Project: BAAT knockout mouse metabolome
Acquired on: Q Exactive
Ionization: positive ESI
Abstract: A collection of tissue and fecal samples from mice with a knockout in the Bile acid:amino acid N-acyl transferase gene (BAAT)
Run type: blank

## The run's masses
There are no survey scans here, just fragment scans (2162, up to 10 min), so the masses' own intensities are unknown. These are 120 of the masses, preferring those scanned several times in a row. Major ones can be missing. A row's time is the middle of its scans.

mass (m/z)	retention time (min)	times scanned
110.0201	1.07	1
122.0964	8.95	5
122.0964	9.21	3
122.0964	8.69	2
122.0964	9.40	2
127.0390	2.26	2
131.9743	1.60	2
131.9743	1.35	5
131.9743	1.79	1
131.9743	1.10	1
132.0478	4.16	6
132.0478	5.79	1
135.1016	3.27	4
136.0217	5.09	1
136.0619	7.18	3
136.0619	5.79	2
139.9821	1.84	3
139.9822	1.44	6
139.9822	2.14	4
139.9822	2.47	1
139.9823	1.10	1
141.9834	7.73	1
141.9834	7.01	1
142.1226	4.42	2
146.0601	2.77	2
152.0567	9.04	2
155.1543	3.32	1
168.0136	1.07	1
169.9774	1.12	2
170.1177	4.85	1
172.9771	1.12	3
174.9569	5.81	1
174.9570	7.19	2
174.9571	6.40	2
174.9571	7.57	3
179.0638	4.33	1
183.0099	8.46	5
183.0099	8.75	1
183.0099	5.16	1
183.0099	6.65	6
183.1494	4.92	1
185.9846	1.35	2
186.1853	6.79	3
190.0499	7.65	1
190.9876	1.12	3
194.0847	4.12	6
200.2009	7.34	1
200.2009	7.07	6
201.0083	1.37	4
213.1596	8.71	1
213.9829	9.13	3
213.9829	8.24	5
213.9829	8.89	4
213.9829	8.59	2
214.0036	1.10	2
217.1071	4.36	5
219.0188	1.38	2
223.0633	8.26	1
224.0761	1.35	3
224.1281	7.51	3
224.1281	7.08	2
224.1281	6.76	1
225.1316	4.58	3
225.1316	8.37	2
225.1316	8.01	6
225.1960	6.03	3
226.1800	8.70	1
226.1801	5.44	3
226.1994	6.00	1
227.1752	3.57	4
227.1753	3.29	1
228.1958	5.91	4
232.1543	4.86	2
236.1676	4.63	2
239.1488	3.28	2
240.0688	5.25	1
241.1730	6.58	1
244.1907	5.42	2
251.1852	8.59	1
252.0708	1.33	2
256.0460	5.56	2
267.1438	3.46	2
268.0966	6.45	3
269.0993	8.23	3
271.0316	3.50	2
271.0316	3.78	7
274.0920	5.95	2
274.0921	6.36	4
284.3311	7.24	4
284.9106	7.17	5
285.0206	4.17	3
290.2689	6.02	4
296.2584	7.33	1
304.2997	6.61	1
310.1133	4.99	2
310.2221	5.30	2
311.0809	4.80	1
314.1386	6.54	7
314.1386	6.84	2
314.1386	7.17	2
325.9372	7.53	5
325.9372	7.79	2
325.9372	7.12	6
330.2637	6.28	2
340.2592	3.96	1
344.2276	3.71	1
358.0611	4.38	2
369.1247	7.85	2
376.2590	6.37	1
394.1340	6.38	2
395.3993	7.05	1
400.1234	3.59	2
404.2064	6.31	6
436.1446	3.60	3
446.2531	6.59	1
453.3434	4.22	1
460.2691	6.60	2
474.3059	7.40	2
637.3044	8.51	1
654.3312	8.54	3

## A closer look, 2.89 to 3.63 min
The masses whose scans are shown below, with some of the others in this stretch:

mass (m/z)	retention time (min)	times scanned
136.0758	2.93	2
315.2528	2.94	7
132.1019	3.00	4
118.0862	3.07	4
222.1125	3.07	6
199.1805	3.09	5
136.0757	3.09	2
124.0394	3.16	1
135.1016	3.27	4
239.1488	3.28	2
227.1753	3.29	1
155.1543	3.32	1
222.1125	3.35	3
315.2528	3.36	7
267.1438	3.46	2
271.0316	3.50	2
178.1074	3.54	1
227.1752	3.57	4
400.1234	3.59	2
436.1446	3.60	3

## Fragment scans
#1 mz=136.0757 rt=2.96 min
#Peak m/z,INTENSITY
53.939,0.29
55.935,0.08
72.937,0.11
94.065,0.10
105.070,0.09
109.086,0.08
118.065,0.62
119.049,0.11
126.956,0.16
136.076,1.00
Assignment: The ion is C8H10NO+. (p = 1.00).
Annotated peaks: m/z 94.065 C6H8N+ loss of C2H2O | m/z 118.065 C8H8N+ loss of H2O | m/z 119.049 C8H7O+ loss of NH3 | m/z 136.076 C8H10NO+ precursor

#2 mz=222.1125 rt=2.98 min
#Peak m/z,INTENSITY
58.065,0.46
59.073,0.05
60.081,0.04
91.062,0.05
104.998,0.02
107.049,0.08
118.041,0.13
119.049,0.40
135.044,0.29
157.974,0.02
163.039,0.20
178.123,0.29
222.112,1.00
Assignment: The ion is C12H16NO3+. (p = 1.00).
Annotated peaks: m/z 58.065 C3H8N+ loss of C9H8O3 | m/z 60.081 C3H10N+ loss of C9H6O3 | m/z 107.049 C7H7O+ loss of C5H9NO2 | m/z 118.041 C8H6O+• | m/z 119.049 C8H7O+ loss of C4H9NO2 | m/z 135.044 C8H7O2+ loss of C4H9NO | m/z 163.039 C9H7O3+ loss of C3H9N | m/z 178.123 C11H16NO+ loss of CO2 | m/z 222.112 C12H16NO3+ precursor

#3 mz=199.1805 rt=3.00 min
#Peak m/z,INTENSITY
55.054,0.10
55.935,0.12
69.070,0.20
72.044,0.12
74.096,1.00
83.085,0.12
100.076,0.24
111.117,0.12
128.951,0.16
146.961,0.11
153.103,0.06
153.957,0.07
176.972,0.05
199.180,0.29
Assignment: Likely formula C11H22N2O ([M+H]+, ion C11H23N2O+). (p = 0.92). Class: Organic carbonic acids and derivatives.
Annotated peaks: m/z 55.054 C4H7+ loss of C7H16N2O | m/z 69.070 C5H9+ loss of C6H14N2O | m/z 72.044 C3H6NO+ loss of C8H17N | m/z 74.096 C4H12N+ loss of C7H11NO | m/z 83.085 C6H11+ loss of C5H12N2O | m/z 100.076 C5H10NO+ loss of C6H13N | m/z 111.117 C8H15+ loss of C3H8N2O | m/z 199.180 C11H23N2O+ precursor
Structure candidates for C11H22N2O [M+H]+, most likely first: 3-cyclohexyl-1,1-diethylurea, CCN(CC)C(=O)NC1CCCCC1 (0.20) | other (0.80)

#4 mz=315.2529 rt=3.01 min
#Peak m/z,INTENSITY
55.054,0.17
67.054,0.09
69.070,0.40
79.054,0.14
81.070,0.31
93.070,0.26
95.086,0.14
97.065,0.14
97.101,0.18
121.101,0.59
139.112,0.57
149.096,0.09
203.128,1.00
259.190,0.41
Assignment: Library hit: Dibutyl sebacate; C18H34O4; [M+H]+; O=C(CCCCCCCCC(=O)OCCCC)OCCCC.
Annotated peaks: m/z 55.054 C4H7+ | m/z 67.054 C5H7+ | m/z 69.070 C5H9+ | m/z 79.054 C6H7+ | m/z 81.070 C6H9+ | m/z 93.070 C7H9+ | m/z 95.086 C7H11+ | m/z 97.065 C6H9O+ | m/z 97.101 C7H13+ | m/z 121.101 C9H13+ | m/z 139.112 C9H15O+ loss of C9H20O3 | m/z 149.096 C10H13O+ | m/z 203.128 C10H19O4+ loss of C8H16 | m/z 259.190 C14H27O4+ (*OC(=O)CCCCCCCCC(=O)OCCCC)

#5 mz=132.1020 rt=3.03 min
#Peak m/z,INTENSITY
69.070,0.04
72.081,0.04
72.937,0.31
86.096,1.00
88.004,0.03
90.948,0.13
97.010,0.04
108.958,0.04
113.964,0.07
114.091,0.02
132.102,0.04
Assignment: Likely formula C6H13NO2 ([M+H]+, ion C6H14NO2+). (p = 0.98).
Annotated peaks: m/z 69.070 C5H9+ loss of CH5NO2 | m/z 86.096 C5H12N+ loss of CH2O2 | m/z 132.102 C6H14NO2+ precursor
Structure candidates for C6H13NO2 [M+H]+, most likely first: Leucine, CC(C)CC(N)C(=O)O (0.29) | Isoleucine, CCC(C)C(N)C(=O)O (0.12) | Norleucine, CCCCC(N)C(=O)O (0.05) | other (0.54)

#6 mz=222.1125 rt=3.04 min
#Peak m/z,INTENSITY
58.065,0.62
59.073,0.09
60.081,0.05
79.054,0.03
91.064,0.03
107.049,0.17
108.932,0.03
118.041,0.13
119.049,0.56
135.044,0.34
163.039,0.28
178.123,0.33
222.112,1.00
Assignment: The ion is C12H16NO3+. (p = 1.00).
Annotated peaks: m/z 58.065 C3H8N+ loss of C9H8O3 | m/z 60.081 C3H10N+ loss of C9H6O3 | m/z 79.054 C6H7+ loss of C6H9NO3 | m/z 107.049 C7H7O+ loss of C5H9NO2 | m/z 118.041 C8H6O+• | m/z 119.049 C8H7O+ loss of C4H9NO2 | m/z 135.044 C8H7O2+ loss of C4H9NO | m/z 163.039 C9H7O3+ loss of C3H9N | m/z 178.123 C11H16NO+ loss of CO2 | m/z 222.112 C12H16NO3+ precursor

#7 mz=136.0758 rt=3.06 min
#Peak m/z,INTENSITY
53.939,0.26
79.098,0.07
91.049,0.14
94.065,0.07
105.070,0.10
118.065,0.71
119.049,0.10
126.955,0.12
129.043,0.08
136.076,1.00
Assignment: The ion is C8H10NO+. (p = 1.00).
Annotated peaks: m/z 94.065 C6H8N+ loss of C2H2O | m/z 118.065 C8H8N+ loss of H2O | m/z 119.049 C8H7O+ loss of NH3 | m/z 136.076 C8H10NO+ precursor

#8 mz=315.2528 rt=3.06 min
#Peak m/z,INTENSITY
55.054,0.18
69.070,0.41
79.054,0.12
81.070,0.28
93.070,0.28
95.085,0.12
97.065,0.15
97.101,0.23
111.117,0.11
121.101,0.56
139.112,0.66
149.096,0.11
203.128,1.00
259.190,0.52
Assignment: Putatively Dibutyl sebacate (C18H34O4, [M+H]+): C(CCCCCCC(=O)OCCCC)CC(=O)OCCCC No standard was run, so an isomer is possible.
Annotated peaks: m/z 55.054 C4H7+ | m/z 69.070 C5H9+ | m/z 79.054 C6H7+ | m/z 81.070 C6H9+ | m/z 93.070 C7H9+ | m/z 95.085 C7H11+ | m/z 97.065 C6H9O+ | m/z 97.101 C7H13+ | m/z 111.117 C8H15+ | m/z 121.101 C9H13+ | m/z 139.112 C9H15O+ loss of C9H20O3 | m/z 149.096 C10H13O+ | m/z 203.128 C10H19O4+ loss of C8H16 | m/z 259.190 C14H27O4+ (*OC(=O)CCCCCCCCC(=O)OCCCC)

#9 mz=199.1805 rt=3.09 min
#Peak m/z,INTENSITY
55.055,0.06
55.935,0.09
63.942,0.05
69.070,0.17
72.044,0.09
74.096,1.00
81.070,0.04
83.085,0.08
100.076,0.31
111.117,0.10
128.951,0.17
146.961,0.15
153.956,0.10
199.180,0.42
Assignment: Likely formula C11H22N2O ([M+H]+, ion C11H23N2O+). (p = 0.94). Class: Organic carbonic acids and derivatives.
Annotated peaks: m/z 55.055 C4H7+ loss of C7H16N2O | m/z 69.070 C5H9+ loss of C6H14N2O | m/z 72.044 C3H6NO+ loss of C8H17N | m/z 74.096 C4H12N+ loss of C7H11NO | m/z 83.085 C6H11+ loss of C5H12N2O | m/z 100.076 C5H10NO+ loss of C6H13N | m/z 111.117 C8H15+ loss of C3H8N2O | m/z 199.180 C11H23N2O+ precursor
Structure candidates for C11H22N2O [M+H]+, most likely first: 3-cyclohexyl-1,1-diethylurea, CCN(CC)C(=O)NC1CCCCC1 (0.45) | other (0.55)

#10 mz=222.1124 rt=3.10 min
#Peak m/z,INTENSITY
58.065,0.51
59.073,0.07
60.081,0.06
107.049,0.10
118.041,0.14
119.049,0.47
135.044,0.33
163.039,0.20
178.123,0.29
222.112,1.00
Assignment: The ion is C12H16NO3+. (p = 1.00).
Annotated peaks: m/z 58.065 C3H8N+ loss of C9H8O3 | m/z 60.081 C3H10N+ loss of C9H6O3 | m/z 107.049 C7H7O+ loss of C5H9NO2 | m/z 118.041 C8H6O+• | m/z 119.049 C8H7O+ loss of C4H9NO2 | m/z 135.044 C8H7O2+ loss of C4H9NO | m/z 163.039 C9H7O3+ loss of C3H9N | m/z 178.123 C11H16NO+ loss of CO2 | m/z 222.112 C12H16NO3+ precursor

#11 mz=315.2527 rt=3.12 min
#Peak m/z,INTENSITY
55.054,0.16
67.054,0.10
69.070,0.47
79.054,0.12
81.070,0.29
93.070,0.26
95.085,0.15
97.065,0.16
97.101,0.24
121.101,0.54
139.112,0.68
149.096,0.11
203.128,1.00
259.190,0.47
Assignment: Putatively Dibutyl sebacate (C18H34O4, [M+H]+): CCCCOC(=O)CCCCCCCCC(=O)OCCCC A positional isomer or stereoisomer could give the same spectrum.
Annotated peaks: m/z 55.054 C4H7+ | m/z 67.054 C5H7+ | m/z 69.070 C5H9+ | m/z 79.054 C6H7+ | m/z 81.070 C6H9+ | m/z 93.070 C7H9+ | m/z 95.085 C7H11+ | m/z 97.065 C6H9O+ | m/z 97.101 C7H13+ | m/z 121.101 C9H13+ | m/z 139.112 C9H15O+ loss of C9H20O3 | m/z 149.096 C10H13O+ | m/z 203.128 C10H19O4+ loss of C8H16 | m/z 259.190 C14H27O4+ (*OC(=O)CCCCCCCCC(=O)OCCCC)

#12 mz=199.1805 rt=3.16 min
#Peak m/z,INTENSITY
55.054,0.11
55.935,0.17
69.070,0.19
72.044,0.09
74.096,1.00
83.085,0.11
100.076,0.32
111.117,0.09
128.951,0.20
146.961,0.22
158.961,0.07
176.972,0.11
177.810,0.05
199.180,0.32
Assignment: Likely formula C11H22N2O ([M+H]+, ion C11H23N2O+). (p = 0.90). Class: Organic carbonic acids and derivatives.
Annotated peaks: m/z 55.054 C4H7+ loss of C7H16N2O | m/z 69.070 C5H9+ loss of C6H14N2O | m/z 72.044 C3H6NO+ loss of C8H17N | m/z 74.096 C4H12N+ loss of C7H11NO | m/z 83.085 C6H11+ loss of C5H12N2O | m/z 100.076 C5H10NO+ loss of C6H13N | m/z 111.117 C8H15+ loss of C3H8N2O | m/z 199.180 C11H23N2O+ precursor
Structure candidates for C11H22N2O [M+H]+, most likely first: 3-cyclohexyl-1,1-diethylurea, CCN(CC)C(=O)NC1CCCCC1 (0.20) | other (0.80)

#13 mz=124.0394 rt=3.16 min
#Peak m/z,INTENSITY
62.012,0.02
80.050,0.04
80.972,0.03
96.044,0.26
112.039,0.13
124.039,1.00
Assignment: The ion is C6H6NO2+. (p = 0.99).
Annotated peaks: m/z 80.050 C5H6N+ loss of CO2 | m/z 96.044 C5H6NO+ loss of CO | m/z 124.039 C6H6NO2+ precursor

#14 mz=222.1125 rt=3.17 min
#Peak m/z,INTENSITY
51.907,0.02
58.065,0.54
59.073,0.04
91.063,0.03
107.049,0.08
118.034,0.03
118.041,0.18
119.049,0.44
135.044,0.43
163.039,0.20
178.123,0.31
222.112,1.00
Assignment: The ion is C12H16NO3+. (p = 1.00).
Annotated peaks: m/z 58.065 C3H8N+ loss of C9H8O3 | m/z 107.049 C7H7O+ loss of C5H9NO2 | m/z 118.041 C8H6O+• | m/z 119.049 C8H7O+ loss of C4H9NO2 | m/z 135.044 C8H7O2+ loss of C4H9NO | m/z 163.039 C9H7O3+ loss of C3H9N | m/z 178.123 C11H16NO+ loss of CO2 | m/z 222.112 C12H16NO3+ precursor

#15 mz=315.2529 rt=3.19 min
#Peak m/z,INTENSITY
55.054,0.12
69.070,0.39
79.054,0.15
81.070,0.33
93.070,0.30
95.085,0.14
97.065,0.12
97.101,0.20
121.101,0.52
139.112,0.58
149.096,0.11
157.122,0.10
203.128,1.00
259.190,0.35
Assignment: C18H34O4, seen as [M+H]+. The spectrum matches Dibutyl sebacate, CCCCOC(=O)CCCCCCCCC(=O)OCCCC (MSI level 2). Stereochemistry is not determined.
Annotated peaks: m/z 55.054 C4H7+ | m/z 69.070 C5H9+ | m/z 79.054 C6H7+ | m/z 81.070 C6H9+ | m/z 93.070 C7H9+ | m/z 95.085 C7H11+ | m/z 97.065 C6H9O+ | m/z 97.101 C7H13+ | m/z 121.101 C9H13+ | m/z 139.112 C9H15O+ loss of C9H20O3 | m/z 149.096 C10H13O+ | m/z 157.122 C9H17O2+ (*CCCCC(=O)OCCCC) | m/z 203.128 C10H19O4+ loss of C8H16 | m/z 259.190 C14H27O4+ (*OC(=O)CCCCCCCCC(=O)OCCCC)

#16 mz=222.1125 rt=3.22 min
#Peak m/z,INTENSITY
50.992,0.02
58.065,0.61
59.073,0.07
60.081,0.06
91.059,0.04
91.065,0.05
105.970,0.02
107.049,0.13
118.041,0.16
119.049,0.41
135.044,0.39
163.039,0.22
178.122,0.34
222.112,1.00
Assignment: The ion is C12H16NO3+. (p = 1.00).
Annotated peaks: m/z 58.065 C3H8N+ loss of C9H8O3 | m/z 60.081 C3H10N+ loss of C9H6O3 | m/z 107.049 C7H7O+ loss of C5H9NO2 | m/z 118.041 C8H6O+• | m/z 119.049 C8H7O+ loss of C4H9NO2 | m/z 135.044 C8H7O2+ loss of C4H9NO | m/z 163.039 C9H7O3+ loss of C3H9N | m/z 178.122 C11H16NO+ loss of CO2 | m/z 222.112 C12H16NO3+ precursor

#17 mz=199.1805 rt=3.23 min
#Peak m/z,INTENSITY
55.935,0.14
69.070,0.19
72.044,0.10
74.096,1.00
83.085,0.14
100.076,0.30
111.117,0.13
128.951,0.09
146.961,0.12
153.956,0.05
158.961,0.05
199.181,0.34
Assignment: Likely formula C11H22N2O ([M+H]+, ion C11H23N2O+). (p = 0.93). Class: Organic carbonic acids and derivatives.
Annotated peaks: m/z 69.070 C5H9+ loss of C6H14N2O | m/z 72.044 C3H6NO+ loss of C8H17N | m/z 74.096 C4H12N+ loss of C7H11NO | m/z 83.085 C6H11+ loss of C5H12N2O | m/z 100.076 C5H10NO+ loss of C6H13N | m/z 111.117 C8H15+ loss of C3H8N2O | m/z 199.181 C11H23N2O+ precursor
Structure candidates for C11H22N2O [M+H]+, most likely first: 3-cyclohexyl-1,1-diethylurea, CCN(CC)C(=O)NC1CCCCC1 (0.20) | other (0.80)

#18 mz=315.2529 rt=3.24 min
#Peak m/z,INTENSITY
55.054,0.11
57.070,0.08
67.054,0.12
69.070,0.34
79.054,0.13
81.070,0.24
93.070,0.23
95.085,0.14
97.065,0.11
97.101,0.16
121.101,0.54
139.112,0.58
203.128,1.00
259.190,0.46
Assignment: [M+H]+ of Dibutyl sebacate (C18H34O4); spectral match. O(CCCC)C(=O)CCCCCCCCC(=O)OCCCC. (Fatty Acyls).
Annotated peaks: m/z 55.054 C4H7+ | m/z 57.070 C4H9+ (*CCCC) | m/z 67.054 C5H7+ | m/z 69.070 C5H9+ | m/z 79.054 C6H7+ | m/z 81.070 C6H9+ | m/z 93.070 C7H9+ | m/z 95.085 C7H11+ | m/z 97.065 C6H9O+ | m/z 97.101 C7H13+ | m/z 121.101 C9H13+ | m/z 139.112 C9H15O+ loss of C9H20O3 | m/z 203.128 C10H19O4+ loss of C8H16 | m/z 259.190 C14H27O4+ (*OC(=O)CCCCCCCCC(=O)OCCCC)

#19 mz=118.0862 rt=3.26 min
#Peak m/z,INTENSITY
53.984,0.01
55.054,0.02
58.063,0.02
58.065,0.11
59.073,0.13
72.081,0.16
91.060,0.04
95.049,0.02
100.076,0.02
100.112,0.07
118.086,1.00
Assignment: The ion is C5H12NO2+. (p = 1.00).
Annotated peaks: m/z 55.054 C4H7+ loss of CH5NO2 | m/z 58.065 C3H8N+ loss of C2H4O2 | m/z 72.081 C4H10N+ loss of CH2O2 | m/z 100.076 C5H10NO+ loss of H2O | m/z 118.086 C5H12NO2+ precursor

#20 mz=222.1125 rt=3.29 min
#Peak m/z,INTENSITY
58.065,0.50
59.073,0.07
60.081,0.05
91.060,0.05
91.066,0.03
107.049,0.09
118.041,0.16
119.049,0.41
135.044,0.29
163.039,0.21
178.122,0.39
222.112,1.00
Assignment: The ion is C12H16NO3+. (p = 1.00).
Annotated peaks: m/z 58.065 C3H8N+ loss of C9H8O3 | m/z 60.081 C3H10N+ loss of C9H6O3 | m/z 107.049 C7H7O+ loss of C5H9NO2 | m/z 118.041 C8H6O+• | m/z 119.049 C8H7O+ loss of C4H9NO2 | m/z 135.044 C8H7O2+ loss of C4H9NO | m/z 163.039 C9H7O3+ loss of C3H9N | m/z 178.122 C11H16NO+ loss of CO2 | m/z 222.112 C12H16NO3+ precursor

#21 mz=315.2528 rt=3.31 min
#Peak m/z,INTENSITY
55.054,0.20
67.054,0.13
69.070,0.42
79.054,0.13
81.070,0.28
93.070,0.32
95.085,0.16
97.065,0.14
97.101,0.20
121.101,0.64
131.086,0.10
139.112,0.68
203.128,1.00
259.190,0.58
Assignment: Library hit: Dibutyl sebacate; C18H34O4; [M+H]+; CCCCOC(=O)CCCCCCCCC(=O)OCCCC.
Annotated peaks: m/z 55.054 C4H7+ | m/z 67.054 C5H7+ | m/z 69.070 C5H9+ | m/z 79.054 C6H7+ | m/z 81.070 C6H9+ | m/z 93.070 C7H9+ | m/z 95.085 C7H11+ | m/z 97.065 C6H9O+ | m/z 97.101 C7H13+ | m/z 121.101 C9H13+ | m/z 131.086 C10H11+ | m/z 139.112 C9H15O+ loss of C9H20O3 | m/z 203.128 C10H19O4+ loss of C8H16 | m/z 259.190 C14H27O4+ (*OC(=O)CCCCCCCCC(=O)OCCCC)

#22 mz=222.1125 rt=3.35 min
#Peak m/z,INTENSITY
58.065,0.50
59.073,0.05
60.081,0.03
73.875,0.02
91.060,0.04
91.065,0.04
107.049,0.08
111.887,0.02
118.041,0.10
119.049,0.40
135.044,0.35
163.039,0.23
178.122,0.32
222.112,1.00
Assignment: The ion is C12H16NO3+. (p = 1.00).
Annotated peaks: m/z 58.065 C3H8N+ loss of C9H8O3 | m/z 60.081 C3H10N+ loss of C9H6O3 | m/z 107.049 C7H7O+ loss of C5H9NO2 | m/z 118.041 C8H6O+• | m/z 119.049 C8H7O+ loss of C4H9NO2 | m/z 135.044 C8H7O2+ loss of C4H9NO | m/z 163.039 C9H7O3+ loss of C3H9N | m/z 178.122 C11H16NO+ loss of CO2 | m/z 222.112 C12H16NO3+ precursor

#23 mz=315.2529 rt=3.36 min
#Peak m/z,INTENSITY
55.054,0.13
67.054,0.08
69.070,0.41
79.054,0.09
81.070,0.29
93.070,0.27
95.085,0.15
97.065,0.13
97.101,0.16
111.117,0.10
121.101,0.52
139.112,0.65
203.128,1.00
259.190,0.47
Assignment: Neutral formula C18H34O4 ([M+H]+); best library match Dibutyl sebacate, SMILES CCCCOC(=O)CCCCCCCCC(=O)OCCCC. Regioisomers cannot be ruled out by MS2. Class: Lipids and lipid-like molecules > Fatty Acyls.
Annotated peaks: m/z 55.054 C4H7+ | m/z 67.054 C5H7+ | m/z 69.070 C5H9+ | m/z 79.054 C6H7+ | m/z 81.070 C6H9+ | m/z 93.070 C7H9+ | m/z 95.085 C7H11+ | m/z 97.065 C6H9O+ | m/z 97.101 C7H13+ | m/z 111.117 C8H15+ | m/z 121.101 C9H13+ | m/z 139.112 C9H15O+ loss of C9H20O3 | m/z 203.128 C10H19O4+ loss of C8H16 | m/z 259.190 C14H27O4+ (*OC(=O)CCCCCCCCC(=O)OCCCC)

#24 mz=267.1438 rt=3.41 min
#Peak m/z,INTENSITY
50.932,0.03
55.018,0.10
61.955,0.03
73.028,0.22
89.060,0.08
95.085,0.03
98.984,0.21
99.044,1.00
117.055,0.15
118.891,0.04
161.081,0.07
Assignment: Likely formula C11H22O7 ([M+H]+, ion C11H23O7+). (p = 0.98).
Annotated peaks: m/z 55.018 C3H3O+ | m/z 73.028 C3H5O2+ loss of C8H18O5 | m/z 89.060 C4H9O2+ loss of C7H14O5 | m/z 99.044 C5H7O2+ | m/z 117.055 C5H9O3+ loss of C6H14O4 | m/z 161.081 C7H13O4+ loss of C4H10O3
Structure candidates for C11H22O7 [M+H]+, most likely first: O=C(O)CCOCCOCCOCCOCCO (in silico) (0.04) | O=C(CCO)OCCOCCOCCOCCO (in silico) (0.03) | O=C(CCOCCO)OCCOCCOCCO (in silico) (0.03) | other (0.90)

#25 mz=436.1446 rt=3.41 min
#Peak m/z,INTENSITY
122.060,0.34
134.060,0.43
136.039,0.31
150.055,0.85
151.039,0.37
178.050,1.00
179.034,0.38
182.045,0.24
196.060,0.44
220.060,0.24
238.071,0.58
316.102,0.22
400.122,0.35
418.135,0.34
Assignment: The ion is C17H26NO12+. (p = 1.00).
Annotated peaks: m/z 122.060 C7H8NO+ | m/z 134.060 C8H8NO+ | m/z 136.039 C7H6NO2+ | m/z 150.055 C8H8NO2+ | m/z 151.039 C8H7O3+ | m/z 178.050 C9H8NO3+ | m/z 179.034 C9H7O4+ | m/z 182.045 C8H8NO4+ | m/z 196.060 C9H10NO4+ | m/z 220.060 C11H10NO4+ | m/z 238.071 C11H12NO5+ loss of C6H14O7 | m/z 316.102 C13H18NO8+ loss of C4H8O4 | m/z 418.135 C17H24NO11+ loss of H2O

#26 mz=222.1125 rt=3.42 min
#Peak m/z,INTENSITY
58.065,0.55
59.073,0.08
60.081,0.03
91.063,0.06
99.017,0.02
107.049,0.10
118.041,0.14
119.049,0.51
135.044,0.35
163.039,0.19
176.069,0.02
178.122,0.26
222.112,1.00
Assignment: The ion is C12H16NO3+. (p = 1.00).
Annotated peaks: m/z 58.065 C3H8N+ loss of C9H8O3 | m/z 60.081 C3H10N+ loss of C9H6O3 | m/z 107.049 C7H7O+ loss of C5H9NO2 | m/z 118.041 C8H6O+• | m/z 119.049 C8H7O+ loss of C4H9NO2 | m/z 135.044 C8H7O2+ loss of C4H9NO | m/z 163.039 C9H7O3+ loss of C3H9N | m/z 178.122 C11H16NO+ loss of CO2 | m/z 222.112 C12H16NO3+ precursor

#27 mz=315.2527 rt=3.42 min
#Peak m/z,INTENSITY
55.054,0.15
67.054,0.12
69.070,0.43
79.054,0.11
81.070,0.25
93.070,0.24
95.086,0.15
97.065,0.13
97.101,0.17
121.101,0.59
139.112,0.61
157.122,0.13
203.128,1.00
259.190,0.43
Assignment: Putatively Dibutyl sebacate (C18H34O4, [M+H]+): CCCCOC(=O)CCCCCCCCC(=O)OCCCC.
Annotated peaks: m/z 55.054 C4H7+ | m/z 67.054 C5H7+ | m/z 69.070 C5H9+ | m/z 79.054 C6H7+ | m/z 81.070 C6H9+ | m/z 93.070 C7H9+ | m/z 95.086 C7H11+ | m/z 97.065 C6H9O+ | m/z 97.101 C7H13+ | m/z 121.101 C9H13+ | m/z 139.112 C9H15O+ loss of C9H20O3 | m/z 157.122 C9H17O2+ (*CCCCC(=O)OCCCC) | m/z 203.128 C10H19O4+ loss of C8H16 | m/z 259.190 C14H27O4+ (*OC(=O)CCCCCCCCC(=O)OCCCC)

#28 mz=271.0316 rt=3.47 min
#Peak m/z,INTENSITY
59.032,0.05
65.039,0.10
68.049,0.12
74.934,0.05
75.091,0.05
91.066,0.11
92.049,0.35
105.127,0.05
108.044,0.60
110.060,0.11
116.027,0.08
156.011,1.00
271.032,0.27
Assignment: [M+H]+, C9H10N4O2S2, Cc1nnc(NS(=O)(=O)c2ccc(N)cc2)s1, sulfamethizole [level 2].
Annotated peaks: m/z 65.039 C5H5+ | m/z 68.049 C4H6N+ | m/z 92.049 C6H6N+ (*c1ccc(N)cc1) | m/z 108.044 C6H6NO+ loss of C3H5N3OS2 | m/z 110.060 C6H8NO+ loss of C3H3N3OS2 | m/z 116.027 C3H6N3S+ loss of C6H5NO2S | m/z 156.011 C6H6NO2S+ (*S(=O)(=O)c1ccc(N)cc1) | m/z 271.032 C9H11N4O2S2+ precursor

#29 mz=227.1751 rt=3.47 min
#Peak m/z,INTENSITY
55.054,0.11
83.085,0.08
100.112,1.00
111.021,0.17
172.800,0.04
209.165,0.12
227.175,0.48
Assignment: The ion is C12H23N2O2+. (p = 1.00).
Annotated peaks: m/z 55.054 C4H7+ loss of C8H16N2O2 | m/z 83.085 C6H11+ loss of C6H12N2O2 | m/z 100.112 C6H14N+ loss of C6H9NO2 | m/z 209.165 C12H21N2O+ loss of H2O | m/z 227.175 C12H23N2O2+ precursor

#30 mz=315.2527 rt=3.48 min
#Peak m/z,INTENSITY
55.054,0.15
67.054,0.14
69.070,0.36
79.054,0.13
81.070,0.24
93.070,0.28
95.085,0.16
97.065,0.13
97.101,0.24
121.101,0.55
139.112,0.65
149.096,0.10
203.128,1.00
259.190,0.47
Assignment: Dibutyl sebacate, C18H34O4, [M+H]+, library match (level 2). SMILES CCCCOC(=O)CCCCCCCCC(=O)OCCCC. Compound class: Lipids and lipid-like molecules > Fatty Acyls.
Annotated peaks: m/z 55.054 C4H7+ | m/z 67.054 C5H7+ | m/z 69.070 C5H9+ | m/z 79.054 C6H7+ | m/z 81.070 C6H9+ | m/z 93.070 C7H9+ | m/z 95.085 C7H11+ | m/z 97.065 C6H9O+ | m/z 97.101 C7H13+ | m/z 121.101 C9H13+ | m/z 139.112 C9H15O+ loss of C9H20O3 | m/z 149.096 C10H13O+ | m/z 203.128 C10H19O4+ loss of C8H16 | m/z 259.190 C14H27O4+ (*OC(=O)CCCCCCCCC(=O)OCCCC)

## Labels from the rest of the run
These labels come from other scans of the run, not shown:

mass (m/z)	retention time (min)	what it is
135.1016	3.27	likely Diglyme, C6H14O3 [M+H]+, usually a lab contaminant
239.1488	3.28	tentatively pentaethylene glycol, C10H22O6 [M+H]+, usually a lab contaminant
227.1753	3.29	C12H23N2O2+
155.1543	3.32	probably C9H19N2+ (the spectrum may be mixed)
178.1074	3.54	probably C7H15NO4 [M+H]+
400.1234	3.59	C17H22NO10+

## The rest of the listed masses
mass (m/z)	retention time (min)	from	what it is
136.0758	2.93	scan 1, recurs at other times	C8H10NO+ (perhaps background, or a peak's tail)
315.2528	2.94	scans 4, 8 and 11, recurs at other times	putatively Dibutyl sebacate, C18H34O4 [M+H]+, usually a lab contaminant (perhaps background, or a peak's tail)
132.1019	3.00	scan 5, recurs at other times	probably C6H13NO2 [M+H]+ (perhaps background, or a peak's tail)
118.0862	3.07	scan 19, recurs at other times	C5H12NO2+ (perhaps background, or a peak's tail)
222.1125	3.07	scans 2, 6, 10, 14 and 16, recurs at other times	C12H16NO3+ (perhaps background, or a peak's tail)
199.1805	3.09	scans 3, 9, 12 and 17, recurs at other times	probably C11H22N2O [M+H]+ (perhaps background, or a peak's tail)
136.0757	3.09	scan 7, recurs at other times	C8H10NO+ (perhaps background, or a peak's tail)
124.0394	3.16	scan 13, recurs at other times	C6H6NO2+ (perhaps background, or a peak's tail)
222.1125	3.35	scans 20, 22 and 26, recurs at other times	C12H16NO3+ (perhaps background, or a peak's tail)
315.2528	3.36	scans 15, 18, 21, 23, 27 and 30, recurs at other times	putatively Dibutyl sebacate, C18H34O4 [M+H]+, usually a lab contaminant (perhaps background, or a peak's tail)
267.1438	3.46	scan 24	probably C11H22O7 [M+H]+
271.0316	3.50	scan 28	putatively sulfamethizole, C9H10N4O2S2 [M+H]+, often an added standard
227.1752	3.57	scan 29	C12H23N2O2+
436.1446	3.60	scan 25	C17H26NO12+